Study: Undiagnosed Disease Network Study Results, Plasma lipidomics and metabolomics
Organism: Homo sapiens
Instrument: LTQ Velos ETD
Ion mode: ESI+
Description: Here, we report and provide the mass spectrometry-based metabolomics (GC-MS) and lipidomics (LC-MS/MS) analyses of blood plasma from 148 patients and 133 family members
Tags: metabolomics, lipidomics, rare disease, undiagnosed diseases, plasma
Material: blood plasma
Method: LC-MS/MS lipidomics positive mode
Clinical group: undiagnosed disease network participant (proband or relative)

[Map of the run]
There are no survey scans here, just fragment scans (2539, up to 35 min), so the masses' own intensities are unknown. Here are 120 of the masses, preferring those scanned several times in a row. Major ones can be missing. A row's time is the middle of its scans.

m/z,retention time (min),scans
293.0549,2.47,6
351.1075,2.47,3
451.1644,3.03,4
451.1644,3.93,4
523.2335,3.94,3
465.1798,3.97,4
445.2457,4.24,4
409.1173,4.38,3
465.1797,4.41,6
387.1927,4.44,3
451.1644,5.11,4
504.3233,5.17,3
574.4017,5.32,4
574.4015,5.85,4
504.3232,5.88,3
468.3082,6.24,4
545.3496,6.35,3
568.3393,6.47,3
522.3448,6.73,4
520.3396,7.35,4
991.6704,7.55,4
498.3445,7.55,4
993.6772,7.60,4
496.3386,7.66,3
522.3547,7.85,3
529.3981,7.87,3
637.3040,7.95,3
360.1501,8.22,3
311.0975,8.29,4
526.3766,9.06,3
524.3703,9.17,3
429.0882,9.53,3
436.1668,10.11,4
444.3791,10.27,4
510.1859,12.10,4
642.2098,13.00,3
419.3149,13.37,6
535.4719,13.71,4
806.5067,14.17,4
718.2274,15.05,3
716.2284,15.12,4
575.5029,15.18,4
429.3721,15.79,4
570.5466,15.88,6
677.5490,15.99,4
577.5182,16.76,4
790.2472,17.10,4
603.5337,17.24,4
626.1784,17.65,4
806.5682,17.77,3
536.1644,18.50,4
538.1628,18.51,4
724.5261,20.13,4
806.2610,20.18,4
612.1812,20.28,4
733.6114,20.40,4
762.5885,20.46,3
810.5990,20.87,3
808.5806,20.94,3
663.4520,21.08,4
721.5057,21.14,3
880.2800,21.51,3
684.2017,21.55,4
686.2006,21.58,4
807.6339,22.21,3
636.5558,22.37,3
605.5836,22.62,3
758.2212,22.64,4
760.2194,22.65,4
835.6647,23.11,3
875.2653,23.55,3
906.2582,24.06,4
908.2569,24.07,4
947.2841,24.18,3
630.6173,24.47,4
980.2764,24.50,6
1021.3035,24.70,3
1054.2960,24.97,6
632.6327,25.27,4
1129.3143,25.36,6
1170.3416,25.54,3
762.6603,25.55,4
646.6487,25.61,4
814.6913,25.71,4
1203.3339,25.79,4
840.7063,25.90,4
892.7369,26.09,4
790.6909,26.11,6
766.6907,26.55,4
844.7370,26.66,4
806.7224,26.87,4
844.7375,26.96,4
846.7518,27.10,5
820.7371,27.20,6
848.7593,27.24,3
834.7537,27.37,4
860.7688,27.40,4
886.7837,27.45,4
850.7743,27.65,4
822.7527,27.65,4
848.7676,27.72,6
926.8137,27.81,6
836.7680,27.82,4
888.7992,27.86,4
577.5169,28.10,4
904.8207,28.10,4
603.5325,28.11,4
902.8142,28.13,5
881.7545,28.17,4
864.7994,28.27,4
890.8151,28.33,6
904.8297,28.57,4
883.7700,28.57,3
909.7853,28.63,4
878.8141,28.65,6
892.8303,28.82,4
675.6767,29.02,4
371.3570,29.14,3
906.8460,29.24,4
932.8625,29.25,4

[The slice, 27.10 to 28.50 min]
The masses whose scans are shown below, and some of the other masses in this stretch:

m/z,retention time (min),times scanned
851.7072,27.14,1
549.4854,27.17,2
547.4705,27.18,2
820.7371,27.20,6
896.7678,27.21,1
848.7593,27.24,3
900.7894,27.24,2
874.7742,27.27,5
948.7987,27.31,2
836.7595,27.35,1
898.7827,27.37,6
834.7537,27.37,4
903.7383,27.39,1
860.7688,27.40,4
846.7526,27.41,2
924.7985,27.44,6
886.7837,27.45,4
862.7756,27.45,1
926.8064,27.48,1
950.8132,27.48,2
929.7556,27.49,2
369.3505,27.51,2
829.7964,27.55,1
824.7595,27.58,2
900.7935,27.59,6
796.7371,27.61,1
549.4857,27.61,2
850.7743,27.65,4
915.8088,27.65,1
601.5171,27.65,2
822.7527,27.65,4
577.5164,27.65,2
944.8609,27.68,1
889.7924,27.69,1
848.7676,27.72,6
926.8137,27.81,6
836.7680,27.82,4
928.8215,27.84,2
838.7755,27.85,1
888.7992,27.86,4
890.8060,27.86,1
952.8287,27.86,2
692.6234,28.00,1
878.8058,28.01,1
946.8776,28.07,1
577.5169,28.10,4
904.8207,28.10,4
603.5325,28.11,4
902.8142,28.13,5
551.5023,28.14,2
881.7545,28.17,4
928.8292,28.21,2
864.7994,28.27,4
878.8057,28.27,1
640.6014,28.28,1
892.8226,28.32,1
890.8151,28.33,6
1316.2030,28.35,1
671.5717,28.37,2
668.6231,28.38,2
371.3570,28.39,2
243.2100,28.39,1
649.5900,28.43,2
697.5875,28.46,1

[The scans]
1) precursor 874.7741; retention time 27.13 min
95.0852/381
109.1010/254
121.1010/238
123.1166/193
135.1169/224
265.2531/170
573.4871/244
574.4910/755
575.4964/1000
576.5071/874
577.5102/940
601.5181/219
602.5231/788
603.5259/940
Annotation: Ion formula probably C55H102NO6+. What was isolated is the M+2 isotope of that ion.

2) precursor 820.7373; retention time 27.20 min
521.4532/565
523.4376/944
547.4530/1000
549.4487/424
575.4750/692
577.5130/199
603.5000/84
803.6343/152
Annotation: Ion formula probably C51H98NO6+. A better scan would help confirm this. Some main peaks are unassigned, so the spectrum may be mixed.

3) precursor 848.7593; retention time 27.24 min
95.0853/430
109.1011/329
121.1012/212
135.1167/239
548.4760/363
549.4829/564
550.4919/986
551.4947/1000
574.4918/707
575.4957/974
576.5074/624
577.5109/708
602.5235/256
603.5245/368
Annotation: The ion is C53H100NO6+. What was isolated is the M+2 isotope of that ion.

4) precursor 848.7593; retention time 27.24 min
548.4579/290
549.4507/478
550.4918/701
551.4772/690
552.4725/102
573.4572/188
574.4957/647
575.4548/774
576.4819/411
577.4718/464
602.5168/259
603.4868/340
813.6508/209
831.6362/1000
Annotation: Ion formula probably C53H100NO6+. What was isolated is the M+2 isotope of that ion.

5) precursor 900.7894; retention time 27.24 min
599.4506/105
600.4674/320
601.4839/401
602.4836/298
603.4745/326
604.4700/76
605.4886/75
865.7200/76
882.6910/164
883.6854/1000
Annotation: Ion formula probably C57H104NO6+. What was isolated is the M+2 isotope of that ion.

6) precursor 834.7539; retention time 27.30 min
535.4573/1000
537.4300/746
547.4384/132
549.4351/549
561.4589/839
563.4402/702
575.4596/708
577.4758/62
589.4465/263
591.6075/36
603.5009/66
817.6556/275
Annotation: Ion formula probably C52H100NO6+. Some main peaks are unassigned, so the spectrum may be mixed.

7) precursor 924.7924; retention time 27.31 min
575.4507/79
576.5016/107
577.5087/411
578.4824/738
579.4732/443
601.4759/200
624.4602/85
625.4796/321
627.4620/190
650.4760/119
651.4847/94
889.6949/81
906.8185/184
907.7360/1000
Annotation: The ion is C59H104NO6+. What was isolated is the M+2 isotope of that ion.

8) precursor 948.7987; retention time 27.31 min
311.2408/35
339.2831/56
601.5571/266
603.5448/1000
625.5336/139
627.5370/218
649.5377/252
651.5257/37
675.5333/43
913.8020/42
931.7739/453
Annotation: Ion formula probably C61H106NO6+. Class: Glycerolipids. A better scan would help confirm this.
Peaks: 601.5571 C40H73O3+; 649.5377 C40H73O6+; 675.5333 C45H71O4+; 931.7739 C61H103O6+ (NH3 lost)

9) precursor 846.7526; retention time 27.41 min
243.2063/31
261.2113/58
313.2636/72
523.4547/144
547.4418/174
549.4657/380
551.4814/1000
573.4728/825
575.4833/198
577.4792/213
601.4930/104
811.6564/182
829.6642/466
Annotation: The ion is C53H100NO6+. Some main peaks are unassigned, so the spectrum may be mixed.

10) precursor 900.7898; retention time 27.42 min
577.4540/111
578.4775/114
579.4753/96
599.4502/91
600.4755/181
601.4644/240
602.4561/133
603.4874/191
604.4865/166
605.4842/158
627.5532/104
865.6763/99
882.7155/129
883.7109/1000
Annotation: Ion formula probably C57H104NO6+. What was isolated is the M+2 isotope of that ion.

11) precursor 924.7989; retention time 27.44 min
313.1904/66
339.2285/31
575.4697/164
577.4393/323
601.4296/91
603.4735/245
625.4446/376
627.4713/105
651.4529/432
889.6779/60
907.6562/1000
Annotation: Ion formula probably C59H106NO6+. Some main peaks are unassigned, so the spectrum may be mixed.

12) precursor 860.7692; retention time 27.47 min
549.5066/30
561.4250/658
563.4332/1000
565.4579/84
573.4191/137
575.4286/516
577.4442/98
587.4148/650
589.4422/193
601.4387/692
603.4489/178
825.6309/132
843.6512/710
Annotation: Ion formula probably C54H102NO6+. Some main peaks are unassigned, so the spectrum may be mixed.

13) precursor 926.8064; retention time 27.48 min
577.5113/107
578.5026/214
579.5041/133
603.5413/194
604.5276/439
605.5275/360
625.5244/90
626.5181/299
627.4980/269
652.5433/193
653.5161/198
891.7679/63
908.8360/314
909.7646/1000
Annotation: The ion is C59H106NO6+. What was isolated is the M+2 isotope of that ion.

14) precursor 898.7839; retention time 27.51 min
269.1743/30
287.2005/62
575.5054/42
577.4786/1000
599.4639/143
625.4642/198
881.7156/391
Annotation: Ion formula probably C57H104NO6+.

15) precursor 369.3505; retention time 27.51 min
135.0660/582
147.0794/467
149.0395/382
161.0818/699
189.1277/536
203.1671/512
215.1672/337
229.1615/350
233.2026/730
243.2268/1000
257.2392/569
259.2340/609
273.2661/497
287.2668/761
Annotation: The ion is C27H45+. A better scan would help confirm this. Some main peaks are unassigned, so the spectrum may be mixed.

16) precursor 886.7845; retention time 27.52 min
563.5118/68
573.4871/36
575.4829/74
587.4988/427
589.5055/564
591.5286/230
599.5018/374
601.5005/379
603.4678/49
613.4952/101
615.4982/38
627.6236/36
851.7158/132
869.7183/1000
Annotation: Ion formula probably C56H104NO6+.

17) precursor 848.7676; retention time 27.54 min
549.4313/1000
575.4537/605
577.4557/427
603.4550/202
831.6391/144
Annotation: Ion formula probably C53H102NO6+. A better scan would help confirm this. Some main peaks are unassigned, so the spectrum may be mixed.

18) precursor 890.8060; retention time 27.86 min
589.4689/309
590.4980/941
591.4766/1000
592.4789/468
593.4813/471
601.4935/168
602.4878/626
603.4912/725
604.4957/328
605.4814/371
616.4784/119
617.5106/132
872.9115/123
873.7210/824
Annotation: Ion formula probably C56H106NO6+. What was isolated is the M+2 isotope of that ion.

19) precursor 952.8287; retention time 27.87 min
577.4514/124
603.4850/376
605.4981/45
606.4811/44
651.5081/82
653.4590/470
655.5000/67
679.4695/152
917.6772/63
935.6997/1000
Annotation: The ion is C61H110NO6+. A better scan would help confirm this. Some main peaks are unassigned, so the spectrum may be mixed.

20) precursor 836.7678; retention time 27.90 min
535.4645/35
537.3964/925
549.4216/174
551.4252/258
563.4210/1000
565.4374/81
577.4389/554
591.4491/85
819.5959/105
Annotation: The ion is C52H102NO6+. A better scan would help confirm this. Some main peaks are unassigned, so the spectrum may be mixed.

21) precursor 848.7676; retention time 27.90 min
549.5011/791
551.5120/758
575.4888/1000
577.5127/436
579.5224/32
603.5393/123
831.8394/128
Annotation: The ion is C53H102NO6+.

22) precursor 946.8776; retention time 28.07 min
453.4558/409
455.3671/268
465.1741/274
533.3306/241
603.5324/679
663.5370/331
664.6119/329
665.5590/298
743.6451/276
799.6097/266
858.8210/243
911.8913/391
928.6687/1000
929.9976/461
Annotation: Ion formula probably C60H116NO6+.

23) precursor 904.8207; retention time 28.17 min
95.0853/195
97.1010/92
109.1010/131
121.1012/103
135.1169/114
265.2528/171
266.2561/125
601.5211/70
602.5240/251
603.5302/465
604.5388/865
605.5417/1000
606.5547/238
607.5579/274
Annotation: The ion is C57H108NO6+. What was isolated is the M+2 isotope of that ion.

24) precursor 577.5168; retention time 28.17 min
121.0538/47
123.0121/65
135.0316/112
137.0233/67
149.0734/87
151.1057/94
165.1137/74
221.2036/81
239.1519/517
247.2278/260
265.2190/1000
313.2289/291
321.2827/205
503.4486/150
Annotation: Ion formula probably C37H69O4+. A better scan would help confirm this. Some main peaks are unassigned, so the spectrum may be mixed.

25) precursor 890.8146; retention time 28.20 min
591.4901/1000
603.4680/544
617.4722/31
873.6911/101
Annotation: Ion formula probably C56H108NO6+.

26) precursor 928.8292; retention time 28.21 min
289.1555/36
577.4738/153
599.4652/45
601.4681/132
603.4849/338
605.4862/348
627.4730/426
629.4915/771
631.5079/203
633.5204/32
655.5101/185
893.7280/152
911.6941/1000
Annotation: The ion is C59H110NO6+. A better scan would help confirm this. Some main peaks are unassigned, so the spectrum may be mixed.

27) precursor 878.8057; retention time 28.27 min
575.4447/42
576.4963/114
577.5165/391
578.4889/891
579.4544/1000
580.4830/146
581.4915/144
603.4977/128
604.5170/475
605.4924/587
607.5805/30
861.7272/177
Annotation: Ion formula probably C55H106NO6+. What was isolated is the M+2 isotope of that ion.

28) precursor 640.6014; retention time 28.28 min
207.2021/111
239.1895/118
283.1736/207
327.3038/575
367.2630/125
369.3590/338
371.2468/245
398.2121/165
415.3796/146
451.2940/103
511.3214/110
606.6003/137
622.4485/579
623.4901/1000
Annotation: Ion formula probably C43H78NO2+. Some main peaks are unassigned, so the spectrum may be mixed.

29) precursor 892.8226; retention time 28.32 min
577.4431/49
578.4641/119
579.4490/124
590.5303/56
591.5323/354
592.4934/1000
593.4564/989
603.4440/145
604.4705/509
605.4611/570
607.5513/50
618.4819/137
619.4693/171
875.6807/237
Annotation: Ion formula probably C56H108NO6+. What was isolated is the M+2 isotope of that ion.

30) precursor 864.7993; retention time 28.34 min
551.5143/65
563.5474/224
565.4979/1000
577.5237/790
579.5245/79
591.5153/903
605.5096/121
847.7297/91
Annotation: The ion is C54H106NO6+. A better scan would help confirm this. Some main peaks are unassigned, so the spectrum may be mixed.

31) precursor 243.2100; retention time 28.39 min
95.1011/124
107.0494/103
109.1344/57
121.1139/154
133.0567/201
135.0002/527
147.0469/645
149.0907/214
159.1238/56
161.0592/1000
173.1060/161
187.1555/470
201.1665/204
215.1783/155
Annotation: The ion is C18H27+. A better scan would help confirm this. Some main peaks are unassigned, so the spectrum may be mixed.

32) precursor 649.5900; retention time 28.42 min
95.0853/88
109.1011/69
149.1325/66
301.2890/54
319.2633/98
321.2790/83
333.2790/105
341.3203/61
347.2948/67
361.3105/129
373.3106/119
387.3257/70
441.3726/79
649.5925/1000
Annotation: Tentatively the lipid CE 18:2 (C45H76O2, [M+H]+).
Peaks: 95.0853 C7H11+; 109.1011 C8H13+; 149.1325 C11H17+; 301.2890 C22H37+; 319.2633 C21H35O2+; 321.2790 C21H37O2+; 333.2790 C22H37O2+; 341.3203 C25H41+; 347.2948 C23H39O2+; 361.3105 C24H41O2+; 373.3106 C25H41O2+; 387.3257 C26H43O2+; 441.3726 C30H49O2+; 649.5925 C45H77O2+ (precursor)

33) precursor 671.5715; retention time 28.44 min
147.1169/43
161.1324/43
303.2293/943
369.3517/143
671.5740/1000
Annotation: Comes out with scan 32, and together they fit one molecule, C45H76O2, as [M+H]+ there and [M+Na]+ here. Tentative: CE 18:2 (C45H76O2, [M+Na]+). The chain is known only by its carbons and double bonds. Class: cholesteryl ester.
Peaks: 161.1324 C12H17+; 303.2293 C18H32NaO2+; 369.3517 C27H45+; 671.5740 C45H76NaO2+ (precursor)

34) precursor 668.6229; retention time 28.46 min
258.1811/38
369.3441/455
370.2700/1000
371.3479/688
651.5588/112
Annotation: Ion formula probably C45H80NO2+. What was isolated is the M+2 isotope of that ion.

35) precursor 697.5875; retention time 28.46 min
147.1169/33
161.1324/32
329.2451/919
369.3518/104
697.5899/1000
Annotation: C47H78NaO2+; most likely C47H78O2 as [M+Na]+. No structure assigned. Class: Steroids and steroid derivatives.
Peaks: 329.2451 C20H34NaO2+; 369.3518 C27H45+; 697.5899 C47H78NaO2+ (precursor)

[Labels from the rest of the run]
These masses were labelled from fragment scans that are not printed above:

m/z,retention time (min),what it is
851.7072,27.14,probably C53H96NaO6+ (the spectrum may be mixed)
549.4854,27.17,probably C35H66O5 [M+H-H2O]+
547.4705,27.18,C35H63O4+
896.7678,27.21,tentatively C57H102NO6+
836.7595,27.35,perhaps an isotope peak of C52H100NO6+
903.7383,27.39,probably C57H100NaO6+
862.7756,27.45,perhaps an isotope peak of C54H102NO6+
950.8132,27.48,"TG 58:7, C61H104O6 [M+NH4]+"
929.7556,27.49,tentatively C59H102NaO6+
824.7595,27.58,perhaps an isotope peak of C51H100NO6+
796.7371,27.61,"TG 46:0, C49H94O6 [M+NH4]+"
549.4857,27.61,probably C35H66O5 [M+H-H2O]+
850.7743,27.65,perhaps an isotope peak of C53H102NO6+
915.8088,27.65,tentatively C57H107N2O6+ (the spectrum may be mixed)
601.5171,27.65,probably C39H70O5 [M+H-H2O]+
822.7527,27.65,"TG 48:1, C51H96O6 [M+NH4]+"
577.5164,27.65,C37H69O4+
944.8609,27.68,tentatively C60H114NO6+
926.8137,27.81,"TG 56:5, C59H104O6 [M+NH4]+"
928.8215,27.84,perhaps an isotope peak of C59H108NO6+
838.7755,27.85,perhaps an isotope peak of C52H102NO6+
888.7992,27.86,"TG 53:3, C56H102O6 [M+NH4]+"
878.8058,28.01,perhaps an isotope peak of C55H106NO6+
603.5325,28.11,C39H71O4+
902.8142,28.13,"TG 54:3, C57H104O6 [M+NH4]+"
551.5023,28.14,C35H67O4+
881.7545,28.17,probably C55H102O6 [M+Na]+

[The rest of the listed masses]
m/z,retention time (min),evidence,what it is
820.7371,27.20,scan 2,tentatively C51H98NO6+ (the spectrum may be mixed)
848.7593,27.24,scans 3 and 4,perhaps an isotope peak of C53H100NO6+
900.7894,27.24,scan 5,perhaps an isotope peak of C57H104NO6+
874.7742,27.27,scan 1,perhaps an isotope peak of C55H102NO6+
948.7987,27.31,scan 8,tentatively C61H106NO6+
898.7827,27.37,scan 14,tentatively C57H104NO6+
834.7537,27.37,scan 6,tentatively C52H100NO6+ (the spectrum may be mixed)
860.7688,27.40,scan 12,tentatively C54H102NO6+ (the spectrum may be mixed)
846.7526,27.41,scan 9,probably C53H100NO6+ (the spectrum may be mixed)
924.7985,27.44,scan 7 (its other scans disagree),perhaps an isotope peak of C59H104NO6+
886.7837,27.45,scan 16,tentatively C56H104NO6+
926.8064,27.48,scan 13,perhaps an isotope peak of C59H106NO6+
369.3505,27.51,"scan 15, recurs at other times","probably C27H45+ (the spectrum may be mixed) (perhaps background, or a peak's tail)"
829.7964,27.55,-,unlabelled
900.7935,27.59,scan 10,perhaps an isotope peak of C57H104NO6+
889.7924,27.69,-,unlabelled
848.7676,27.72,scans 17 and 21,tentatively C53H102NO6+ (the spectrum may be mixed)
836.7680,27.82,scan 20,probably C52H102NO6+ (the spectrum may be mixed)
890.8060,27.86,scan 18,perhaps an isotope peak of C56H106NO6+
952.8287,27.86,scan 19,probably C61H110NO6+ (the spectrum may be mixed)
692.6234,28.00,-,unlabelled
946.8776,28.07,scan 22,tentatively C60H116NO6+
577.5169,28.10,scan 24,tentatively C37H69O4+ (the spectrum may be mixed)
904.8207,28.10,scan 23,perhaps an isotope peak of C57H108NO6+
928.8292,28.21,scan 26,probably C59H110NO6+ (the spectrum may be mixed)
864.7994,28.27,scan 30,probably C54H106NO6+ (the spectrum may be mixed)
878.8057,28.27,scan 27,perhaps an isotope peak of C55H106NO6+
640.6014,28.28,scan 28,tentatively C43H78NO2+ (the spectrum may be mixed)
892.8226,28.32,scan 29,perhaps an isotope peak of C56H108NO6+
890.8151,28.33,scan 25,tentatively C56H108NO6+
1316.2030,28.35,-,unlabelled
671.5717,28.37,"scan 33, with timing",probably [M+Na]+ of the molecule that gives 649.5900 (tentatively CE 18:2)
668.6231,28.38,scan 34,perhaps an isotope peak of C45H80NO2+
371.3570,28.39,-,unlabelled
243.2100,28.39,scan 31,probably C18H27+ (the spectrum may be mixed)
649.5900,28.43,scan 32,"tentatively CE 18:2, C45H76O2 [M+H]+"
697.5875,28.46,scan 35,probably C47H78O2 [M+Na]+

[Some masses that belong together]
- At 28.43 min, 2 masses probably come from one molecule, tentatively CE 18:2 (C45H76O2): 649.5900 [M+H]+ and 671.5717 [M+Na]+.